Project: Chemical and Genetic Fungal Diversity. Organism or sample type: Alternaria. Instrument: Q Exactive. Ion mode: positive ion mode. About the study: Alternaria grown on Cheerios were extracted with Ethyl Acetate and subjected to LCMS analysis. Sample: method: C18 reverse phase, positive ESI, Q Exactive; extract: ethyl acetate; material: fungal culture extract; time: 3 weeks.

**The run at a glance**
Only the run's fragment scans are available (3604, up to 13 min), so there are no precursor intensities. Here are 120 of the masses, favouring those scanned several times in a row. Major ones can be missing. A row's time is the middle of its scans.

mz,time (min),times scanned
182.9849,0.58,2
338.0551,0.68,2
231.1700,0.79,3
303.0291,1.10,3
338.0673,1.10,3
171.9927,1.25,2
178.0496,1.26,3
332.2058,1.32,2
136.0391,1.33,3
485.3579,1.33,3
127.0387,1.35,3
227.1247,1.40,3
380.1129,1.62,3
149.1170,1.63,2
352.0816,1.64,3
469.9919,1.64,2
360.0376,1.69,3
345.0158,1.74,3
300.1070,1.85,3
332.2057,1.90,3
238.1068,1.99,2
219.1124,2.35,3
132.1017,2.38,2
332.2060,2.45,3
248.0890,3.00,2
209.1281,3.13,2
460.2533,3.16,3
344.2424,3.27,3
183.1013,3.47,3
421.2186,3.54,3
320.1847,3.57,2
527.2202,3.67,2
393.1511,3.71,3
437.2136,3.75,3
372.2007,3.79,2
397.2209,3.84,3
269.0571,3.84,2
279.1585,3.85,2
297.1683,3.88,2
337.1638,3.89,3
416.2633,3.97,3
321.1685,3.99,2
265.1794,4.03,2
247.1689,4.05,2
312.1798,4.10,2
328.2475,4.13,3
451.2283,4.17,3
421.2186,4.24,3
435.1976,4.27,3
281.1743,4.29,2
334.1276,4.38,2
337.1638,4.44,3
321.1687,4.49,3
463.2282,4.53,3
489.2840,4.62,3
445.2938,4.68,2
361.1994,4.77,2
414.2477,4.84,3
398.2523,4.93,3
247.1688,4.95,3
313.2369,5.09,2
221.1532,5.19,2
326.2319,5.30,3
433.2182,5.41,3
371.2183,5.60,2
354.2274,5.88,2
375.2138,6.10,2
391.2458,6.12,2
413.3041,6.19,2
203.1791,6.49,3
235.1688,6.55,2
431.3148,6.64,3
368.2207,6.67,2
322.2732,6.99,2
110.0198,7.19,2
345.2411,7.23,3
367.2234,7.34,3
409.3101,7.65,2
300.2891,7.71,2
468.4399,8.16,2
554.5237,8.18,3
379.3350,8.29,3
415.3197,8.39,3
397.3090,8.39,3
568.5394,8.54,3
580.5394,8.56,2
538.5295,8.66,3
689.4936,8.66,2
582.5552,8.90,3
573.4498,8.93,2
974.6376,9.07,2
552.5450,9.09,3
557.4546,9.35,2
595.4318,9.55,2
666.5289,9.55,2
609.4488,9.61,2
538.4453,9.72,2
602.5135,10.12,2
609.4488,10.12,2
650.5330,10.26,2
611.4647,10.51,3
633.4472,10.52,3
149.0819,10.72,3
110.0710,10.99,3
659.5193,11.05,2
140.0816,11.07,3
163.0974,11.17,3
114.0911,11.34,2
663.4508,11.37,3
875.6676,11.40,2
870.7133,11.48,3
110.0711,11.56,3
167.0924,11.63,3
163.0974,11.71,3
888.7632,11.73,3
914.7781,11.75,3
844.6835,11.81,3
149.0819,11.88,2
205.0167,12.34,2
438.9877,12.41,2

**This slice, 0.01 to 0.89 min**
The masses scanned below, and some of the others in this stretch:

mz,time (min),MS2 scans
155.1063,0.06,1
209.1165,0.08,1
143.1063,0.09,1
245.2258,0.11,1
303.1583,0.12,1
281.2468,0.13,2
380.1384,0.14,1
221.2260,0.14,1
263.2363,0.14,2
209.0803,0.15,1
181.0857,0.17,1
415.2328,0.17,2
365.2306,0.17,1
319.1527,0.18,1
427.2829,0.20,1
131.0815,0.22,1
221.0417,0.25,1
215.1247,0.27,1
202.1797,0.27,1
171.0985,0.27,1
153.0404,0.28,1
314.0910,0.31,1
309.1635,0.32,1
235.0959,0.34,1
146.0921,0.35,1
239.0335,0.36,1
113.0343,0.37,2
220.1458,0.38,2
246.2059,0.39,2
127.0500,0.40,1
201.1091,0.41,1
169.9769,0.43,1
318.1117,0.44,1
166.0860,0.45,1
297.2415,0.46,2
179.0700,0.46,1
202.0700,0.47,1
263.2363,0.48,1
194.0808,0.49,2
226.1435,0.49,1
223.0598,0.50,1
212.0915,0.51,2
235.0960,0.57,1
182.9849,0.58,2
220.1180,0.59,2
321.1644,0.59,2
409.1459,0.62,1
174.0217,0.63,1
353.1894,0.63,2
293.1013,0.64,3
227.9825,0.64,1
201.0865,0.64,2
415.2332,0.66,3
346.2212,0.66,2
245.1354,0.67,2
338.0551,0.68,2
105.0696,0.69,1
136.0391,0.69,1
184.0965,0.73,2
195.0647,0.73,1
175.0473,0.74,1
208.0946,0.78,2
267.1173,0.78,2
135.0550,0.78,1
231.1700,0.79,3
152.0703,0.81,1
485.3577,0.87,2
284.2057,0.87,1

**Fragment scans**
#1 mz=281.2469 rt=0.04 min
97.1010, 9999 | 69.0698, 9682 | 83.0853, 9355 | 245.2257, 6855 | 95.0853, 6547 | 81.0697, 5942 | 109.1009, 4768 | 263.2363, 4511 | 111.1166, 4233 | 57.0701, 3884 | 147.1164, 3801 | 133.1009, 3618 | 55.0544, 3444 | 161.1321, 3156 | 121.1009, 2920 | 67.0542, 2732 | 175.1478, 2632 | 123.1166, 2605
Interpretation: Composition C18H33O2+; not identified further. Confidence 1.00. Likely class: Fatty Acyls.
Fragment ions: 55.0544 C4H7+ | 57.0701 C4H9+ | 67.0542 C5H7+ | 69.0698 C5H9+ | 81.0697 C6H9+ | 83.0853 C6H11+ | 95.0853 C7H11+ | 97.1010 C7H13+ | 109.1009 C8H13+ | 111.1166 C8H15+ | 123.1166 C9H15+ | 245.2257 C18H29+ (2 H2O lost) | 263.2363 C18H31O+ (H2O lost)

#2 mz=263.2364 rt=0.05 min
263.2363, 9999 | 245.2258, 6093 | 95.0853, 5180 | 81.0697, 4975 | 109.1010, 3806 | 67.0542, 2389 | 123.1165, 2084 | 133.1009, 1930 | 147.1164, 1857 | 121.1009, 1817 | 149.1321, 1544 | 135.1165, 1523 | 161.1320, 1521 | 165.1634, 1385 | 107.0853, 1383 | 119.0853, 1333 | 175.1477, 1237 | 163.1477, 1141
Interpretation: Composition C18H31O+; not identified further. Confidence 1.00.
Fragment ions: 67.0542 C5H7+ | 81.0697 C6H9+ | 95.0853 C7H11+ | 107.0853 C8H11+ | 109.1010 C8H13+ | 119.0853 C9H11+ | 123.1165 C9H15+ | 135.1165 C10H15+ | 149.1321 C11H17+ | 161.1320 C12H17+ | 163.1477 C12H19+ | 165.1634 C12H21+ (C6H10O lost) | 175.1477 C13H19+ (C5H12O lost) | 245.2258 C18H29+ (H2O lost) | 263.2363 C18H31O+ precursor

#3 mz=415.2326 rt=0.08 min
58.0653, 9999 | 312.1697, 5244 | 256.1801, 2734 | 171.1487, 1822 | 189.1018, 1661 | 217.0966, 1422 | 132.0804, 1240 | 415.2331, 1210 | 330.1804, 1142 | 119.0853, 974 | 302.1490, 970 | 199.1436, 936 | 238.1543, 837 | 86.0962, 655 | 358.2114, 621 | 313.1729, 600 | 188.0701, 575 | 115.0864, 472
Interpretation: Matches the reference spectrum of Tentoxin. Formula C22H30N4O4, ion [M+H]+, structure CC(C)CC1NC(=O)C(C)N(C)C(=O)CNC(=O)C(=Cc2ccccc2)N(C)C1=O. Stereochemistry is not determined.
Fragment ions: 58.0653 C3H8N+ | 86.0962 C5H12N+ | 115.0864 C5H11N2O+ | 132.0804 C9H10N+ | 171.1487 C9H19N2O+ | 188.0701 C11H10NO2+ | 189.1018 C11H13N2O+ | 199.1436 C10H19N2O2+ | 217.0966 C12H13N2O2+ | 238.1543 C12H20N3O2+ | 256.1801 C16H22N3+ | 302.1490 C16H20N3O3+ | 312.1697 C18H22N3O2+ | 330.1804 C18H24N3O3+ (C4H7NO lost) | 358.2114 C20H28N3O3+ (C2H3NO lost) | 415.2331 C22H31N4O4+ precursor

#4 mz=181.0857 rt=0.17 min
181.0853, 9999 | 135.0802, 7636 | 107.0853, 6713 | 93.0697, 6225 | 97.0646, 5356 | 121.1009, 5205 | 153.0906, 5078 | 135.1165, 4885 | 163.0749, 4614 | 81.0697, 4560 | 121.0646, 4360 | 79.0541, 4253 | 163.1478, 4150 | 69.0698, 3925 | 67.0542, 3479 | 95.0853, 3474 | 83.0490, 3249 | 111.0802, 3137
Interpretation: Composition C10H13O3+; not identified further. Confidence 0.99.
Fragment ions: 67.0542 C5H7+ | 69.0698 C5H9+ | 79.0541 C6H7+ | 81.0697 C6H9+ | 83.0490 C5H7O+ (C5H6O2 lost) | 93.0697 C7H9+ (C3H4O3 lost) | 95.0853 C7H11+ (C3H2O3 lost) | 97.0646 C6H9O+ (C4H4O2 lost) | 107.0853 C8H11+ (C2H2O3 lost) | 111.0802 C7H11O+ (C3H2O2 lost) | 121.0646 C8H9O+ (C2H4O2 lost) | 135.0802 C9H11O+ (CH2O2 lost) | 153.0906 C9H13O2+ (CO lost) | 163.0749 C10H11O2+ (H2O lost) | 181.0853 C10H13O3+ precursor

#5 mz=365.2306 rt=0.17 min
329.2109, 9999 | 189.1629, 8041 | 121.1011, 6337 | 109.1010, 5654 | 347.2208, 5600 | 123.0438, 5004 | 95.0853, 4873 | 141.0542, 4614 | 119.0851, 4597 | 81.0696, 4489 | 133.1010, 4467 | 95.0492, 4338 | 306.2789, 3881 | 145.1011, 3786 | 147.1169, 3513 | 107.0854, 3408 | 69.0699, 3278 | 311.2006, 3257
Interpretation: Composition C21H33O5+; not identified further. Confidence 1.00. Likely class: Prenol lipids.
Fragment ions: 69.0699 C5H9+ | 81.0696 C6H9+ | 95.0492 C6H7O+ | 95.0853 C7H11+ | 107.0854 C8H11+ | 109.1010 C8H13+ | 119.0851 C9H11+ | 123.0438 C7H7O2+ | 141.0542 C7H9O3+ | 145.1011 C11H13+ | 189.1629 C14H21+ | 311.2006 C21H27O2+ (3 H2O lost) | 329.2109 C21H29O3+ (2 H2O lost) | 347.2208 C21H31O4+ (H2O lost)

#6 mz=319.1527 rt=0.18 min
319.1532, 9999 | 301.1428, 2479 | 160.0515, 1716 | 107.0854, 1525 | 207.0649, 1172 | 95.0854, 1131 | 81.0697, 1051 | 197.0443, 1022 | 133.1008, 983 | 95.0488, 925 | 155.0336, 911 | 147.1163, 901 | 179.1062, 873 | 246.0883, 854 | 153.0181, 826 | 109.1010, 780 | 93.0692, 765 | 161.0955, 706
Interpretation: Likely formula C18H22O5 ([M+H]+, ion C18H23O5+). Confidence 0.87.
Fragment ions: 81.0697 C6H9+ | 93.0692 C7H9+ | 95.0488 C6H7O+ | 95.0854 C7H11+ | 107.0854 C8H11+ | 109.1010 C8H13+ | 153.0181 C7H5O4+ | 155.0336 C7H7O4+ | 160.0515 C10H8O2+• | 161.0955 C11H13O+ | 179.1062 C11H15O2+ | 197.0443 C9H9O5+ | 207.0649 C11H11O4+ | 246.0883 C14H14O4+• | 301.1428 C18H21O4+ (H2O lost) | 319.1532 C18H23O5+ precursor

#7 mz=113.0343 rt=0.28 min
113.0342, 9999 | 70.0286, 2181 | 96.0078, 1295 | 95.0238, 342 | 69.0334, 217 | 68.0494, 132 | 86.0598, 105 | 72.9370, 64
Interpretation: Composition C4H5N2O2+; not identified further. Confidence 1.00.
Fragment ions: 70.0286 C3H4NO+ (HNCO lost) | 95.0238 C4H3N2O+ (H2O lost) | 96.0078 C4H2NO2+ (NH3 lost) | 113.0342 C4H5N2O2+ precursor

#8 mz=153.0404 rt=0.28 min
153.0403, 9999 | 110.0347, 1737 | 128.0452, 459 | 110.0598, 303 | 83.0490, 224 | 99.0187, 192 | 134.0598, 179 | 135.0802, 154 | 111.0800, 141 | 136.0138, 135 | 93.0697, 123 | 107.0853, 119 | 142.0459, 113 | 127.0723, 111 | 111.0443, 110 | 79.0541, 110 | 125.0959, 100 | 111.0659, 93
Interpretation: Likely formula C5H4N4O2 ([M+H]+, ion C5H5N4O2+). Confidence 0.95.
Fragment ions: 99.0187 C3H3N2O2+ (C2H2N2 lost) | 110.0347 C4H4N3O+ (HNCO lost) | 153.0403 C5H5N4O2+ precursor
Candidates for C5H4N4O2 [M+H]+, with the chance of each: Oxypurinol, O=c1nc2[nH][nH]cc-2c(=O)[nH]1 0.35 | 3a,7-dihydropyrazolo[3,4-d]pyrimidine-4,6-dione, O=C1NC(=O)C2C=NN=C2N1 0.04 | something else 0.61

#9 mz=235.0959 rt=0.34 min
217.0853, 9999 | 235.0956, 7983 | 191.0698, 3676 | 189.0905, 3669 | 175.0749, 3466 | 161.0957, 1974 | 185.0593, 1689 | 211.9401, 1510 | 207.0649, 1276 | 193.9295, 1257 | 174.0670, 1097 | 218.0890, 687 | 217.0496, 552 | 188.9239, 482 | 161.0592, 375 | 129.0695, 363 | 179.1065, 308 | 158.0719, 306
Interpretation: Likely formula C13H14O4 ([M+H]+, ion C13H15O4+). Confidence 0.82.
Fragment ions: 161.0957 C11H13O+ (C2H2O3 lost) | 174.0670 C11H10O2+• | 175.0749 C11H11O2+ (C2H4O2 lost) | 185.0593 C12H9O2+ | 189.0905 C12H13O2+ (CH2O2 lost) | 191.0698 C11H11O3+ (C2H4O lost) | 207.0649 C11H11O4+ (C2H4 lost) | 217.0853 C13H13O3+ (H2O lost) | 235.0956 C13H15O4+ precursor

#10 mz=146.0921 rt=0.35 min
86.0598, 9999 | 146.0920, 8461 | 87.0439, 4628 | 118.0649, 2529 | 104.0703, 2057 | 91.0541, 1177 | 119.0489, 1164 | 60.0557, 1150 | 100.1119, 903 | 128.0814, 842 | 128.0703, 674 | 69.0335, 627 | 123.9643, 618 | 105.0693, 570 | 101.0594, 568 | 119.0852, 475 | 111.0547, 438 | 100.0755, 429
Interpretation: Likely formula C5H11N3O2 ([M+H]+, ion C5H12N3O2+). Confidence 0.96.
Fragment ions: 69.0335 C4H5O+ (CH7N3O lost) | 86.0598 C4H8NO+ (CH4N2O lost) | 87.0439 C4H7O2+ (CH5N3 lost) | 104.0703 C4H10NO2+ (CH2N2 lost) | 111.0547 C5H7N2O+ (H2O + NH3 lost) | 128.0814 C5H10N3O+ (H2O lost) | 146.0920 C5H12N3O2+ precursor

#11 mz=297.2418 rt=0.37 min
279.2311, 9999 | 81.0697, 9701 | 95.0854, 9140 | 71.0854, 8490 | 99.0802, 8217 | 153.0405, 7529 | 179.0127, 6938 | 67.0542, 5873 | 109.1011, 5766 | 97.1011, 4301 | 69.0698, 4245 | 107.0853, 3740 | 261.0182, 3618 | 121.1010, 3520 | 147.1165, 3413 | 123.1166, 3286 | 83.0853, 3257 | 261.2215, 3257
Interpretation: Composition C18H33O3+; not identified further. Confidence 1.00.
Fragment ions: 67.0542 C5H7+ | 69.0698 C5H9+ | 71.0854 C5H11+ | 81.0697 C6H9+ | 83.0853 C6H11+ | 95.0854 C7H11+ | 97.1011 C7H13+ | 99.0802 C6H11O+ | 107.0853 C8H11+ | 109.1011 C8H13+ | 123.1166 C9H15+ | 261.2215 C18H29O+ (2 H2O lost) | 279.2311 C18H31O2+ (H2O lost)

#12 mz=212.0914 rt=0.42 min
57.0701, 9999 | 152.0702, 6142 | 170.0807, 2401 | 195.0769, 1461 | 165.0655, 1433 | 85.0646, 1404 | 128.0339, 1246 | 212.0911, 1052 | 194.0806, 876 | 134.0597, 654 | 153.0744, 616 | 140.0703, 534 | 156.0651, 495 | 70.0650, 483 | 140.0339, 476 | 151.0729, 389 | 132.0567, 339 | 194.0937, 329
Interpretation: Composition C10H14NO4+; not identified further. Confidence 0.99.
Fragment ions: 57.0701 C4H9+ | 70.0650 C4H8N+ | 85.0646 C5H9O+ | 128.0339 C5H6NO3+ (C5H8O lost) | 134.0597 C8H8NO+ (C2H6O3 lost) | 140.0339 C6H6NO3+ (C4H8O lost) | 140.0703 C7H10NO2+ (C3H4O2 lost) | 152.0702 C8H10NO2+ (C2H4O2 lost) | 156.0651 C7H10NO3+ (C3H4O lost) | 170.0807 C8H12NO3+ (C2H2O lost) | 194.0806 C10H12NO3+ (H2O lost) | 212.0911 C10H14NO4+ precursor

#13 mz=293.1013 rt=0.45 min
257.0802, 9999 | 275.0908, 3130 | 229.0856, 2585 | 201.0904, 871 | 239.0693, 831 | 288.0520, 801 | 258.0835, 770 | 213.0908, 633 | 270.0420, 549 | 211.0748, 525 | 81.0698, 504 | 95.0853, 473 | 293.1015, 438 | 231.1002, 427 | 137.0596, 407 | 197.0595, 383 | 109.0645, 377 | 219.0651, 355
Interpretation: C15H16O6, [M+H]+: Altenuene or an isomer (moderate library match). Oc1cc(OC)cc2c1C(=O)OC1(C)CC(O)C(O)C=C21.
Fragment ions: 197.0595 C13H9O2+ | 201.0904 C13H13O2+ (C2H4O4 lost) | 211.0748 C14H11O2+ | 213.0908 C14H13O2+ (CH4O4 lost) | 229.0856 C14H13O3+ (CH2O2 + H2O lost) | 231.1002 C14H15O3+ (CH2O3 lost) | 239.0693 C15H11O3+ (3 H2O lost) | 257.0802 C15H13O4+ (2 H2O lost) | 275.0908 C15H15O5+ (H2O lost) | 293.1015 C15H17O6+ precursor

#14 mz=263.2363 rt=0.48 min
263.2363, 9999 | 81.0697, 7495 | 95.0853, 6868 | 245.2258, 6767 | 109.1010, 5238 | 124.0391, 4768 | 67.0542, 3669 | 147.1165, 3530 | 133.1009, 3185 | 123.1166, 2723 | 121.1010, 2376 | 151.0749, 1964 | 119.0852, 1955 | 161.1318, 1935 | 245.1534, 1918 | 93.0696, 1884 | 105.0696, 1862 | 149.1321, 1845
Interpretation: Composition C18H31O+; not identified further. Confidence 1.00.
Fragment ions: 67.0542 C5H7+ | 81.0697 C6H9+ | 93.0696 C7H9+ | 95.0853 C7H11+ | 105.0696 C8H9+ | 109.1010 C8H13+ | 119.0852 C9H11+ | 123.1166 C9H15+ | 149.1321 C11H17+ | 161.1318 C12H17+ | 245.2258 C18H29+ (H2O lost) | 263.2363 C18H31O+ precursor

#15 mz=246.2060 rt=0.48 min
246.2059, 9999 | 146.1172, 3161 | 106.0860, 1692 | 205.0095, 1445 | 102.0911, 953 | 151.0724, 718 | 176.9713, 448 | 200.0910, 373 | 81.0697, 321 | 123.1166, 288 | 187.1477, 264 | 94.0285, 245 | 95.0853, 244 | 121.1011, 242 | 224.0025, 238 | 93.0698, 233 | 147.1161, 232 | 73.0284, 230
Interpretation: Composition C13H28NO3+; not identified further. Confidence 0.93.
Fragment ions: 73.0284 C3H5O2+ | 81.0697 C6H9+ | 93.0698 C7H9+ | 95.0853 C7H11+ | 102.0911 C5H12NO+ | 106.0860 C4H12NO2+ | 123.1166 C9H15+ | 146.1172 C7H16NO2+ | 246.2059 C13H28NO3+ precursor

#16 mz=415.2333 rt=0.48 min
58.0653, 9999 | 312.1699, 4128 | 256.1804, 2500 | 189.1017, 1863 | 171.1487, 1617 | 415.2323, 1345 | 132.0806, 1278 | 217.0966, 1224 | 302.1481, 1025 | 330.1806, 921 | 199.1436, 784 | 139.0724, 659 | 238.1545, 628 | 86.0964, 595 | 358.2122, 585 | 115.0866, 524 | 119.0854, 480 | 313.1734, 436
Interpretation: Level 2: Tentoxin | C22H30N4O4 | [M+H]+ | CC(C)CC1NC(=O)C(C)N(C)C(=O)CNC(=O)C(=Cc2ccccc2)N(C)C1=O Isomers are not excluded.
Fragment ions: 58.0653 C3H8N+ | 86.0964 C5H12N+ | 115.0866 C5H11N2O+ | 132.0806 C9H10N+ | 171.1487 C9H19N2O+ | 189.1017 C11H13N2O+ | 199.1436 C10H19N2O2+ | 217.0966 C12H13N2O2+ | 238.1545 C12H20N3O2+ | 256.1804 C16H22N3+ | 312.1699 C18H22N3O2+ | 330.1806 C18H24N3O3+ (C4H7NO lost) | 358.2122 C20H28N3O3+ (C2H3NO lost) | 415.2323 C22H31N4O4+ precursor

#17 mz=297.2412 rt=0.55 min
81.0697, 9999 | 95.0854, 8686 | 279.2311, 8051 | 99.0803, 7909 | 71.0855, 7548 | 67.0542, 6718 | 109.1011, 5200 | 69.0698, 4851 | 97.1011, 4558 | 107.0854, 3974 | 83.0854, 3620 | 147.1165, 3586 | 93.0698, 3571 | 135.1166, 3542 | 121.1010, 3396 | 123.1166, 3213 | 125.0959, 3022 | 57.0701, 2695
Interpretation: Composition C18H33O3+; not identified further. Confidence 1.00.
Fragment ions: 57.0701 C4H9+ | 67.0542 C5H7+ | 69.0698 C5H9+ | 71.0855 C5H11+ | 81.0697 C6H9+ | 83.0854 C6H11+ | 93.0698 C7H9+ | 95.0854 C7H11+ | 97.1011 C7H13+ | 99.0803 C6H11O+ | 107.0854 C8H11+ | 109.1011 C8H13+ | 123.1166 C9H15+ | 125.0959 C8H13O+ | 135.1166 C10H15+ | 279.2311 C18H31O2+ (H2O lost)

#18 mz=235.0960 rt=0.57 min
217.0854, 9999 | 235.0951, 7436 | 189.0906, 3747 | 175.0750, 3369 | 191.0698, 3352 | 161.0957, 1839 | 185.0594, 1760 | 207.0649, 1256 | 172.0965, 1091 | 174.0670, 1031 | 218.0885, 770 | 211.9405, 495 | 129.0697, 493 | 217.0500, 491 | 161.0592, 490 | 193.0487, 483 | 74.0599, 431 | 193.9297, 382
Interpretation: Likely formula C13H14O4 ([M+H]+, ion C13H15O4+). Confidence 0.82.
Fragment ions: 129.0697 C10H9+ | 161.0592 C10H9O2+ (C3H6O2 lost) | 161.0957 C11H13O+ (C2H2O3 lost) | 174.0670 C11H10O2+• | 175.0750 C11H11O2+ (C2H4O2 lost) | 185.0594 C12H9O2+ | 189.0906 C12H13O2+ (CH2O2 lost) | 191.0698 C11H11O3+ (C2H4O lost) | 193.0487 C10H9O4+ (C3H6 lost) | 207.0649 C11H11O4+ (C2H4 lost) | 217.0854 C13H13O3+ (H2O lost) | 235.0951 C13H15O4+ precursor

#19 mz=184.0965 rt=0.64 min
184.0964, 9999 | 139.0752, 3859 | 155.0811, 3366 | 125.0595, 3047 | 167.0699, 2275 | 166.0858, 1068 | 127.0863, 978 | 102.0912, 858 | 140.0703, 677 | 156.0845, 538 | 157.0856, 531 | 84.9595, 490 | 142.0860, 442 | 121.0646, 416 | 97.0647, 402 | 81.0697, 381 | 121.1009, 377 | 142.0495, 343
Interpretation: Composition C9H14NO3+; not identified further. Confidence 0.99.
Fragment ions: 81.0697 C6H9+ | 97.0647 C6H9O+ (C3H5NO2 lost) | 102.0912 C5H12NO+ (C4H2O2 lost) | 121.0646 C8H9O+ (CH5NO2 lost) | 125.0595 C7H9O2+ (C2H5NO lost) | 139.0752 C8H11O2+ (CH3NO lost) | 140.0703 C7H10NO2+ (C2H4O lost) | 142.0495 C6H8NO3+ (C3H6 lost) | 142.0860 C7H12NO2+ (C2H2O lost) | 166.0858 C9H12NO2+ (H2O lost) | 167.0699 C9H11O3+ (NH3 lost) | 184.0964 C9H14NO3+ precursor

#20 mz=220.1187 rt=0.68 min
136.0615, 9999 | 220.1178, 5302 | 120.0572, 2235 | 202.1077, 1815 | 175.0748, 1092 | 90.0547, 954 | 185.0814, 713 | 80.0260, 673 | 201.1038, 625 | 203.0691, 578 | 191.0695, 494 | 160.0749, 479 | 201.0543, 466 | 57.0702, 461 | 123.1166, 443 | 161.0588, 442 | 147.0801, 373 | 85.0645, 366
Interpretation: Composition C10H14N5O+; not identified further. Confidence 1.00. Likely class: Imidazopyrimidines.
Fragment ions: 57.0702 C4H9+ | 136.0615 C5H6N5+ (C5H8O lost) | 185.0814 C10H9N4+ (H2O + NH3 lost) | 202.1077 C10H12N5+ (H2O lost) | 220.1178 C10H14N5O+ precursor

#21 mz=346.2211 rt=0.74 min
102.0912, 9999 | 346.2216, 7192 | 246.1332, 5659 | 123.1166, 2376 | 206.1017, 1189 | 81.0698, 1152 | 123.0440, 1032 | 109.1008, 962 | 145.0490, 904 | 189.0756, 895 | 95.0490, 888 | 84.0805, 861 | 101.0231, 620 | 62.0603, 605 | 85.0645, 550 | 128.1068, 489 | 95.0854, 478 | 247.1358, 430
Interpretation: Likely formula C17H31NO6 ([M+H]+, ion C17H32NO6+). Confidence 0.99.
Fragment ions: 62.0603 C2H8NO+ | 81.0698 C6H9+ | 84.0805 C5H10N+ | 85.0645 C5H9O+ | 95.0490 C6H7O+ | 95.0854 C7H11+ | 101.0231 C4H5O3+ | 102.0912 C5H12NO+ | 109.1008 C8H13+ | 123.0440 C7H7O2+ | 123.1166 C9H15+ | 128.1068 C7H14NO+ | 145.0490 C6H9O4+ | 189.0756 C8H13O5+ | 206.1017 C8H16NO5+ | 246.1332 C11H20NO5+ | 346.2216 C17H32NO6+ precursor
Candidates for C17H31NO6 [M+H]+, with the chance of each: CC1(C)CC(O)CC(C)(C)N1CCOC(=O)CCC(=O)OCCO (in silico) 0.16 | COC(=O)CC(OCCN1C(C)(C)CC(O)CC1(C)C)C(=O)OC 0.03 | something else 0.81

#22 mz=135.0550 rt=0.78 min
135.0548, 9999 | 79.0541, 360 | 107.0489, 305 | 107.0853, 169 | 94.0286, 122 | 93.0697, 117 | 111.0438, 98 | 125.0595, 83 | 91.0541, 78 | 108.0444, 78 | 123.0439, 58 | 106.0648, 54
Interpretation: Composition C7H7N2O+; not identified further.

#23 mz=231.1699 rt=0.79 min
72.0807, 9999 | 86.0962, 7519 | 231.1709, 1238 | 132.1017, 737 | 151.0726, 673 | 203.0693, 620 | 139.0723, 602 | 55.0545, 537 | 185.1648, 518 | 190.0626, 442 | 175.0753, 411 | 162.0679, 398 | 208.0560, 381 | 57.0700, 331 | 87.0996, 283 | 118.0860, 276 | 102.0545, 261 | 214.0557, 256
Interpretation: Likely formula C11H22N2O3 ([M+H]+, ion C11H23N2O3+). Confidence 0.98. Likely class: Carboxylic acids and derivatives.
Fragment ions: 55.0545 C4H7+ | 72.0807 C4H10N+ | 86.0962 C5H12N+ | 132.1017 C6H14NO2+ (C5H9NO lost) | 185.1648 C10H21N2O+ (CH2O2 lost) | 231.1709 C11H23N2O3+ precursor
Candidates for C11H22N2O3 [M+H]+, with the chance of each: Valylleucine, CC(C)CC(NC(=O)C(N)C(C)C)C(=O)O 0.14 | ValylIsoleucine, CCC(C)C(NC(=O)C(N)C(C)C)C(=O)O 0.06 | something else 0.80

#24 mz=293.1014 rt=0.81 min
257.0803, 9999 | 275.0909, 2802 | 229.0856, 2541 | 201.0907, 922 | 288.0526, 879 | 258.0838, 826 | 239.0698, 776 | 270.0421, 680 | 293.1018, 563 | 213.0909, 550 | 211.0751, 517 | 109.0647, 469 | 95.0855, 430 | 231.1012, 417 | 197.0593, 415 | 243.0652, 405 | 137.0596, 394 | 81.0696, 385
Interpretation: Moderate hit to Altenuene, COc1cc(O)c2c(c1)C1=CC(O)C(O)CC1(C)OC2=O; C15H16O6 as [M+H]+. The formula is firmer than the structure.
Fragment ions: 197.0593 C13H9O2+ | 201.0907 C13H13O2+ (C2H4O4 lost) | 211.0751 C14H11O2+ | 213.0909 C14H13O2+ (CH4O4 lost) | 229.0856 C14H13O3+ (CH2O2 + H2O lost) | 231.1012 C14H15O3+ (CH2O3 lost) | 239.0698 C15H11O3+ (3 H2O lost) | 257.0803 C15H13O4+ (2 H2O lost) | 275.0909 C15H15O5+ (H2O lost) | 293.1018 C15H17O6+ precursor

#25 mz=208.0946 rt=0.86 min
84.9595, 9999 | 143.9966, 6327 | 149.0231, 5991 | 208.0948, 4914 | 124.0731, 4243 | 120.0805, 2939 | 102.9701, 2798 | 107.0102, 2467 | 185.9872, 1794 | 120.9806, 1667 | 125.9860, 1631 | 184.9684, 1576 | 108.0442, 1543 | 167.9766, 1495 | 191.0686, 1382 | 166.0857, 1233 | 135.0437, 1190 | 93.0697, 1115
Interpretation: Best ion formula, uncertain: C9H15NNaO3+. Another ion of the same compound would help confirm this. Much of the strong signal is not assigned to this ion.

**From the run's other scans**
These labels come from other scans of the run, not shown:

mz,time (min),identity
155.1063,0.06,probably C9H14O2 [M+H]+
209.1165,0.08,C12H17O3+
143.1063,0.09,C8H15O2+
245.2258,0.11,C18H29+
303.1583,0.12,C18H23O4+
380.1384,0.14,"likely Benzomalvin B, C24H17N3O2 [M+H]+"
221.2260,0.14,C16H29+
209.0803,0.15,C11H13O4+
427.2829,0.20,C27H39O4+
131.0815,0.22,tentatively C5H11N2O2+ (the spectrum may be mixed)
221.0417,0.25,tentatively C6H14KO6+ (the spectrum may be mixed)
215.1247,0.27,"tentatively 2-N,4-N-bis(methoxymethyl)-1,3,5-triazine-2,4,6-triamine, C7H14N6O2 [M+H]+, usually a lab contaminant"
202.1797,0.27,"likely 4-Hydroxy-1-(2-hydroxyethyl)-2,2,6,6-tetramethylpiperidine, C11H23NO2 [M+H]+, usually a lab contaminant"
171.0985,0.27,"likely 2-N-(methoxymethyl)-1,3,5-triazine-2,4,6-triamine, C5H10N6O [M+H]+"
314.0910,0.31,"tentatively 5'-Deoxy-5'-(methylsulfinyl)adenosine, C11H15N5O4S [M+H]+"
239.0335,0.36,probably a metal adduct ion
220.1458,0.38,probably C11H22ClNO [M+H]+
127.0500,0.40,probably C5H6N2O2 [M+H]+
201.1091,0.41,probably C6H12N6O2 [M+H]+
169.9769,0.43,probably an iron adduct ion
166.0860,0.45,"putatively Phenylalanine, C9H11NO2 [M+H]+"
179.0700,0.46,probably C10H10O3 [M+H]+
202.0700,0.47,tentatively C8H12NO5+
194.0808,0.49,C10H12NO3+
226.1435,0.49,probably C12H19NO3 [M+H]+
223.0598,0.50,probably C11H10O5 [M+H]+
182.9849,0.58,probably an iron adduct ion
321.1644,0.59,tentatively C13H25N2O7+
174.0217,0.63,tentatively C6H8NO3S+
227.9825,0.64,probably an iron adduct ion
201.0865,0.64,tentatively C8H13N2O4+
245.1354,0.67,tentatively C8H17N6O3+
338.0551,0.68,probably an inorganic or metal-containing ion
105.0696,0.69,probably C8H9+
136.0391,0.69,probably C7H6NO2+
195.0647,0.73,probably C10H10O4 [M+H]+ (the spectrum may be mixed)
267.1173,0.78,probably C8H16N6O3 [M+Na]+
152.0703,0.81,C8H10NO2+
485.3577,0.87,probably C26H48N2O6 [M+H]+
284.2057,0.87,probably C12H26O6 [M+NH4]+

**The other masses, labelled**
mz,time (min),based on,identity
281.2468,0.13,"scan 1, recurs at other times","C18H33O2+ (perhaps background, or a peak's tail)"
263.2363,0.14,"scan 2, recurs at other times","C18H31O+ (perhaps background, or a peak's tail)"
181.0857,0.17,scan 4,C10H13O3+
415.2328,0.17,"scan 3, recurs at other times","putatively Tentoxin or an isomer, C22H30N4O4 [M+H]+ (perhaps background, or a peak's tail)"
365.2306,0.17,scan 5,C21H33O5+
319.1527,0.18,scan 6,probably C18H22O5 [M+H]+
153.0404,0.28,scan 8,probably C5H4N4O2 [M+H]+
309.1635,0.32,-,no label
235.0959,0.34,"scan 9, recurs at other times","probably C13H14O4 [M+H]+ (perhaps background, or a peak's tail)"
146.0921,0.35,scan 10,probably C5H11N3O2 [M+H]+
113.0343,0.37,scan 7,C4H5N2O2+
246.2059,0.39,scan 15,C13H28NO3+
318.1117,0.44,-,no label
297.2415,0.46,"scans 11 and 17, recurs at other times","C18H33O3+ (perhaps background, or a peak's tail)"
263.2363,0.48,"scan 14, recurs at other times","C18H31O+ (perhaps background, or a peak's tail)"
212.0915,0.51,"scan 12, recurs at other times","C10H14NO4+ (perhaps background, or a peak's tail)"
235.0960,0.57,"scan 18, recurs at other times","probably C13H14O4 [M+H]+ (perhaps background, or a peak's tail)"
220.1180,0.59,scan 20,C10H14N5O+
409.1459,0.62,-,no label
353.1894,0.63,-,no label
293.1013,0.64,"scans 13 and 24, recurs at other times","tentatively Altenuene or an isomer, C15H16O6 [M+H]+ (perhaps background, or a peak's tail)"
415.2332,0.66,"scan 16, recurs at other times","putatively Tentoxin or an isomer, C22H30N4O4 [M+H]+ (perhaps background, or a peak's tail)"
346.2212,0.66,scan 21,probably C17H31NO6 [M+H]+
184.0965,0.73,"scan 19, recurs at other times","C9H14NO3+ (perhaps background, or a peak's tail)"
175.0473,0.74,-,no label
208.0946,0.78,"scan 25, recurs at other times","tentatively C9H15NNaO3+ (the spectrum may be mixed) (perhaps background, or a peak's tail)"
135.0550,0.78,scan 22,probably C7H7N2O+
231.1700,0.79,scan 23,probably C11H22N2O3 [M+H]+